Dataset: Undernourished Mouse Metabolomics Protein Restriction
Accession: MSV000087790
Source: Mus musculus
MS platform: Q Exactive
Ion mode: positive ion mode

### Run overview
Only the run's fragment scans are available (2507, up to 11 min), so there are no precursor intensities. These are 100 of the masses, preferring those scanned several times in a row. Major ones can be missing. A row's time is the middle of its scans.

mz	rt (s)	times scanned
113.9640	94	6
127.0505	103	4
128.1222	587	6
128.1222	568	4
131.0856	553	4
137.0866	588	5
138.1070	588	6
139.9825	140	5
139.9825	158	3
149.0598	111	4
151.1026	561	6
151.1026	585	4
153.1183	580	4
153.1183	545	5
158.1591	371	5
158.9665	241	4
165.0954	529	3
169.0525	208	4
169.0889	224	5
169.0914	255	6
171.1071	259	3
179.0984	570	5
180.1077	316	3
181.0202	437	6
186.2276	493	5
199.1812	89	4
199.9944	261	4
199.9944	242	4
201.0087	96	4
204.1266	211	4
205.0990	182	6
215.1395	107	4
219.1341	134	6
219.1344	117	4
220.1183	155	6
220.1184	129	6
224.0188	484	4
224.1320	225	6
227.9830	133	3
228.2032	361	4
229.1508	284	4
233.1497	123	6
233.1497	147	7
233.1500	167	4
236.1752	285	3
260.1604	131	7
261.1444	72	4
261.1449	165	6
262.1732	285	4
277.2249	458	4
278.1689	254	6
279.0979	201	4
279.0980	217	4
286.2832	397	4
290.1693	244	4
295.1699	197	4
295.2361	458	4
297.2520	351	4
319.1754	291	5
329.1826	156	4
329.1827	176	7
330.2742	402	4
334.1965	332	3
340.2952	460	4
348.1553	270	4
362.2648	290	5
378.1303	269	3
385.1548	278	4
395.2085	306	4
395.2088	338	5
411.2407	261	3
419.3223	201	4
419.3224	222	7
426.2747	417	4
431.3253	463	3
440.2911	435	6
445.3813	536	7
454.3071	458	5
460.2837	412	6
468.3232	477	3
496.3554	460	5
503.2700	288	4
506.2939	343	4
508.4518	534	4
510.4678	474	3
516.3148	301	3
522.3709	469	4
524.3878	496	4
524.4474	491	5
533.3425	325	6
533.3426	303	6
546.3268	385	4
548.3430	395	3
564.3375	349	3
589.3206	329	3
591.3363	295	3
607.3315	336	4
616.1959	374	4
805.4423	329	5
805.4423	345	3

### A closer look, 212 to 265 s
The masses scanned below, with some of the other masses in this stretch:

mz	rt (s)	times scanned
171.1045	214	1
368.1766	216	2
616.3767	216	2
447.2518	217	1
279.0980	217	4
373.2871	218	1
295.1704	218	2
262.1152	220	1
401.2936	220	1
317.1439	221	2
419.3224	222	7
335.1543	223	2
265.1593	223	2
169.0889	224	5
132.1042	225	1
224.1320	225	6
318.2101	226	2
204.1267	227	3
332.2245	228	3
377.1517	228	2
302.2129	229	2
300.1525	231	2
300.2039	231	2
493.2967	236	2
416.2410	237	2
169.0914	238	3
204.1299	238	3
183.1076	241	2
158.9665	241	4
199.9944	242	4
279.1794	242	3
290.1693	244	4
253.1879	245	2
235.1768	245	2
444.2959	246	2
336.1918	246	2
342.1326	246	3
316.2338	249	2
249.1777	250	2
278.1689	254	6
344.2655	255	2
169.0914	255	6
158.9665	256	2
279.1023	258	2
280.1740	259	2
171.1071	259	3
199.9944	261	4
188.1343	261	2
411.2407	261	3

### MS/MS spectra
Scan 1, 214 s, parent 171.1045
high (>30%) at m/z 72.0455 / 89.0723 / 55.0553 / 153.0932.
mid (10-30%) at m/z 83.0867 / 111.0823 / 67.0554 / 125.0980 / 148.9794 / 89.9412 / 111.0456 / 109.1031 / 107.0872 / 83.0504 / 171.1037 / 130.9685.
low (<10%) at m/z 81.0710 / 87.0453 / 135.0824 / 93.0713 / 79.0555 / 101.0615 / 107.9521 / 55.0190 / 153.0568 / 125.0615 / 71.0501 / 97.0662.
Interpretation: Mass differences fit H2O to 153.0932, CH2O2 to 125.0980, C2H4O2 to 111.0823, CH2O2 + H2O to 107.0872. Small ions: 87.0453 C4H7O2+, 83.0867 C6H11+, 83.0504 C5H7O+, 81.0710 C6H9+, 67.0554 C5H7+, 55.0553 C4H7+, 55.0190 C3H3O+.

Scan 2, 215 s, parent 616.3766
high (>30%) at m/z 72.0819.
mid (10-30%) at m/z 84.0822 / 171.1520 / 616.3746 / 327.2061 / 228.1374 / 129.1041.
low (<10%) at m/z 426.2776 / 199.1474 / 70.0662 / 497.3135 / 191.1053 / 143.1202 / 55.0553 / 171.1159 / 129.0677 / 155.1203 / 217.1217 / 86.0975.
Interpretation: Small ions: 72.0819 C4H10N+, 70.0662 C4H8N+. Ranked ion formulas (unconfirmed): C35H55NO6P+ 0.19.

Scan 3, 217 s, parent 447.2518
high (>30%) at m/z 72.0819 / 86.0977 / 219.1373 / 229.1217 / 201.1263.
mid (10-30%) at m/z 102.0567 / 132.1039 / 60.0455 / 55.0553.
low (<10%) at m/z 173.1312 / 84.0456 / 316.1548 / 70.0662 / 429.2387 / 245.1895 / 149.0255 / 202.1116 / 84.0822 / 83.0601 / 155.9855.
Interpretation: Small ions: 84.0456 C4H6NO+, 72.0819 C4H10N+, 70.0662 C4H8N+, 60.0455 C2H6NO+, 55.0553 C4H7+. Ranked ion formulas (unconfirmed): C24H35N2O6+ 0.10.

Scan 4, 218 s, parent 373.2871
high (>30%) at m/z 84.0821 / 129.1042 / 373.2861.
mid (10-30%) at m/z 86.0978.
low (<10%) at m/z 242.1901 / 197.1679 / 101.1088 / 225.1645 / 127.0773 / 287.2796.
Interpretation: C23H37N2O2+; most likely C23H36N2O2 as [M+H]+. No structure assigned.

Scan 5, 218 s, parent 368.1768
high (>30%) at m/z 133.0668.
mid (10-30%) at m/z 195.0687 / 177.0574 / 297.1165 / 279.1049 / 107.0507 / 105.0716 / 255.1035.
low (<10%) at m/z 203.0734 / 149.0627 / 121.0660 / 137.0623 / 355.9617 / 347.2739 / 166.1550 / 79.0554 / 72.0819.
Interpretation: Small ions: 121.0660 C8H9O+, 79.0554 C6H7+, 72.0819 C4H10N+.

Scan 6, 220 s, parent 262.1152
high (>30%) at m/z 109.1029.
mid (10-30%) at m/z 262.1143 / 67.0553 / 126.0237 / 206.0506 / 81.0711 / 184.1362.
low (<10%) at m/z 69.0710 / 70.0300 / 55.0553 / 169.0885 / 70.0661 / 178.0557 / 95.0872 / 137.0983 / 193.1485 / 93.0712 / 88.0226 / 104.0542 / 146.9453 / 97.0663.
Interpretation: Small ions: 67.0553 C5H7+.

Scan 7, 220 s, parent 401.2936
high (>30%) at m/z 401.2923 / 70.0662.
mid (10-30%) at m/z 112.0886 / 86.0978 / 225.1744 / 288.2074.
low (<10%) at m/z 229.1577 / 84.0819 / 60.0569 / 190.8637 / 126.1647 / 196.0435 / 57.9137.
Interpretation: Small ions: 84.0819 C5H10N+, 70.0662 C4H8N+.

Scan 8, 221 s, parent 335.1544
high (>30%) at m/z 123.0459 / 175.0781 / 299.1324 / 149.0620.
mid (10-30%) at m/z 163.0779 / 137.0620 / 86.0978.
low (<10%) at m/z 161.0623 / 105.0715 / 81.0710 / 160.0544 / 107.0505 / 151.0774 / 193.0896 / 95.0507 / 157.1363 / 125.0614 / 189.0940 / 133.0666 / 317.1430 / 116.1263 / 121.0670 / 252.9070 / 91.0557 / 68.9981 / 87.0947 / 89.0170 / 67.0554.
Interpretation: Tentative composition C16H23N4O2S+. This spectrum alone may not be enough to confirm it.
Fragment ions: 317.1430 C16H21N4OS+ (loss of H2O); 299.1324 C16H19N4S+ (loss of 2 H2O); 189.0940 C9H17O2S+; 175.0781 C8H15O2S+; 163.0779 C7H15O2S+; 161.0623 C7H13O2S+; 160.0544 C5H10N3OS+; 81.0710 C6H9+

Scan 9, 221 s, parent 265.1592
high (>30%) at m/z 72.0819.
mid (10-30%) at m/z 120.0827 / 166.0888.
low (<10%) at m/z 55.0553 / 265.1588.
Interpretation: Tentative composition C11H25N2O3S+.
Fragment ions: 265.1588 precursor; 166.0888 C6H16NO2S+ (loss of C5H9NO); 72.0819 C4H10N+; 55.0553 C4H7+

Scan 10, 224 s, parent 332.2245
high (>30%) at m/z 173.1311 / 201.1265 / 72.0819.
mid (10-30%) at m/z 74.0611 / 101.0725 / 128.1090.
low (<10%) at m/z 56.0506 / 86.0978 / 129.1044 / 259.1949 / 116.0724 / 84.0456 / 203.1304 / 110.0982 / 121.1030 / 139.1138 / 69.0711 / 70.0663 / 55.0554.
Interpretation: Small ions: 84.0456 C4H6NO+, 74.0611 C3H8NO+, 72.0819 C4H10N+, 56.0506 C3H6N+. Ranked ion formulas (unconfirmed): C20H30NO3+ 0.37.

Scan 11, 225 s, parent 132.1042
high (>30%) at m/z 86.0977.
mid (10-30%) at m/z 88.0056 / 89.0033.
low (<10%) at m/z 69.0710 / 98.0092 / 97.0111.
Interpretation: Mass differences fit CH2O2 to 86.0977. Small ions: 69.0710 C5H9+.

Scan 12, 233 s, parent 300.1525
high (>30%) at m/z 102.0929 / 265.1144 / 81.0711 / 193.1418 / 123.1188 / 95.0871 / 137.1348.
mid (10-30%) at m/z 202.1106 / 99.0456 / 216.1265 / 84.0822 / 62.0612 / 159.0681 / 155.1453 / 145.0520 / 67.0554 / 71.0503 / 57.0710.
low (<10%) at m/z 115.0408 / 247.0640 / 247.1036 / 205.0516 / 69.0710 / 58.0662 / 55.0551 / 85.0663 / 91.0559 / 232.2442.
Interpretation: Mass differences fit H2O + NH3 to 265.1144. Small ions: 81.0711 C6H9+, 71.0503 C4H7O+, 69.0710 C5H9+, 67.0554 C5H7+, 62.0612 C2H8NO+, 58.0662 C3H8N+, 57.0710 C4H9+, 55.0551 C4H7+.

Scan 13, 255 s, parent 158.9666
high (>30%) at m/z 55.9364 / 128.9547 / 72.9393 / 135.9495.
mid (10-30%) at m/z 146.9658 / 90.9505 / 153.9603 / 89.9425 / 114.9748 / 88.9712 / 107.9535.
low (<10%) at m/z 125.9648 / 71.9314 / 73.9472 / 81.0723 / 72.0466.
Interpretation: Reads as salt cluster ion.

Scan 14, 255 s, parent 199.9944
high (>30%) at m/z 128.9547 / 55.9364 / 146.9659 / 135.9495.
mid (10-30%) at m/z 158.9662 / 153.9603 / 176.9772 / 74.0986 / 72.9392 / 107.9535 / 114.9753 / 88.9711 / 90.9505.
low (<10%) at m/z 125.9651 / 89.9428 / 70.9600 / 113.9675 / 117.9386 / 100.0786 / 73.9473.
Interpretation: Reads as inorganic or metal-containing ion.

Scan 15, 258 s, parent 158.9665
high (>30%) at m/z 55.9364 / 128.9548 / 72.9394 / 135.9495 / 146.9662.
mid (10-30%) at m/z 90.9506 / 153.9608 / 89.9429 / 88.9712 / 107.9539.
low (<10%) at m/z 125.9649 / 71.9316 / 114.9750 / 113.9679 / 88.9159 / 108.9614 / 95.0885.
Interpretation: Reads as salt cluster ion.

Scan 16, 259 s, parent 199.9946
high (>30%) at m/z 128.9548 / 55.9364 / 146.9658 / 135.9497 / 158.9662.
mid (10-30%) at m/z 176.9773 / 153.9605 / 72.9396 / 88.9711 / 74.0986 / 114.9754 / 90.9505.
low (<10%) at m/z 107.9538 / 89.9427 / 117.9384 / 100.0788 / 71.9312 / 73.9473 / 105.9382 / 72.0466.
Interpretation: Reads as inorganic or metal-containing ion.

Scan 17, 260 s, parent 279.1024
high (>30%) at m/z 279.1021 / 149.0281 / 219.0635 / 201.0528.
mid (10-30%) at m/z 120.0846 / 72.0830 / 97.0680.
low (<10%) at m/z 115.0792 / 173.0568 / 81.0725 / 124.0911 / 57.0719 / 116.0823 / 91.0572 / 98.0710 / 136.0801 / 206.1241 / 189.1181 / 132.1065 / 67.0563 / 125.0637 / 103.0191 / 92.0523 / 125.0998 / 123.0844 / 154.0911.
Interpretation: Tentative composition C10H19N2O5S+. This spectrum alone may not be enough to confirm it.
Fragment ions: 279.1021 precursor; 201.0528 C4H13N2O5S+ (loss of C6H6); 173.0568 C6H9N2O4+; 149.0281 C8H7NS+•; 136.0801 C5H14NOS+; 120.0846 C5H14NS+; 91.0572 C4H11S+
Possible structures for C10H18N2O5S [M+H]+ (probability): gamma-Glutamylmethionine, CSCCC(NC(=O)CCC(N)C(=O)O)C(=O)O: 0.31; none of these: 0.69

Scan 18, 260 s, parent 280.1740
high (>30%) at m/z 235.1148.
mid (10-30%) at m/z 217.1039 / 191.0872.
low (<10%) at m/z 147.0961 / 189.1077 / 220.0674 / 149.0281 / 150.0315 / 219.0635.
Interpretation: Mass differences fit C2H7N to 235.1148. Ranked ion formulas (unconfirmed): C16H26NOS+ 0.13.

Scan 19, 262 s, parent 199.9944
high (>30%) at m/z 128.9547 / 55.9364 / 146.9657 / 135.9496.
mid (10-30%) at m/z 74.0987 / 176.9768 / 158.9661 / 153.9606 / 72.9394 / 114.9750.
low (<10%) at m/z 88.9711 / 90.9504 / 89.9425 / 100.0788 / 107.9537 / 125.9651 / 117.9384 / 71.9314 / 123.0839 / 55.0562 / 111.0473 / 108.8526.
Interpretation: Reads as inorganic or metal-containing ion.

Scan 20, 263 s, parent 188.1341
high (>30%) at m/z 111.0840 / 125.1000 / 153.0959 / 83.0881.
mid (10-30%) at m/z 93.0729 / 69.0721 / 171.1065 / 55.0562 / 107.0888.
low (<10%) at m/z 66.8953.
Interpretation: Mass differences fit NH3 to 171.1065, H2O + NH3 to 153.0959.

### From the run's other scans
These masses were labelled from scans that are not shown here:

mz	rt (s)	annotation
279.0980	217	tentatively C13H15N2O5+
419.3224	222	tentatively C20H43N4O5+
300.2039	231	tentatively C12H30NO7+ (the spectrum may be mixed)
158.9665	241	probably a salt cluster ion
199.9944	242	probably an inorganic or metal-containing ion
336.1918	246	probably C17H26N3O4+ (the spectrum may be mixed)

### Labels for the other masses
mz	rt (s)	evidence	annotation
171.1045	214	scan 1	unknown
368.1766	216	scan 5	unknown
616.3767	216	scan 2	unknown
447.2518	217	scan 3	unknown
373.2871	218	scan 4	probably C23H36N2O2 [M+H]+
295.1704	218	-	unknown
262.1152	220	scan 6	unknown
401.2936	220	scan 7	unknown
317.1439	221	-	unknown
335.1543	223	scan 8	tentatively C16H23N4O2S+
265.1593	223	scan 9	tentatively C11H25N2O3S+
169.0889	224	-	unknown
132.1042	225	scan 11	unknown
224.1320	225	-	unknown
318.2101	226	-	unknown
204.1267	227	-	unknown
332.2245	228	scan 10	unknown
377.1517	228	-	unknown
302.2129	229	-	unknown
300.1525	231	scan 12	unknown
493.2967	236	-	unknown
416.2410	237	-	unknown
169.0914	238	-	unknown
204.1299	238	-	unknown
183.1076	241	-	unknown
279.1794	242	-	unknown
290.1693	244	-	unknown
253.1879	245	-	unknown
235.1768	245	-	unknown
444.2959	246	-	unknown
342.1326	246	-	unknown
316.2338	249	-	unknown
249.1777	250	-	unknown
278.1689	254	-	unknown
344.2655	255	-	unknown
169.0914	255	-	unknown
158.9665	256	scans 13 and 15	probably a salt cluster ion
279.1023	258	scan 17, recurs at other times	tentatively C10H19N2O5S+ (perhaps background, or a peak's tail)
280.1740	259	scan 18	unknown
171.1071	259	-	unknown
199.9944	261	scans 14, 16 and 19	probably an inorganic or metal-containing ion
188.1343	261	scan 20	unknown
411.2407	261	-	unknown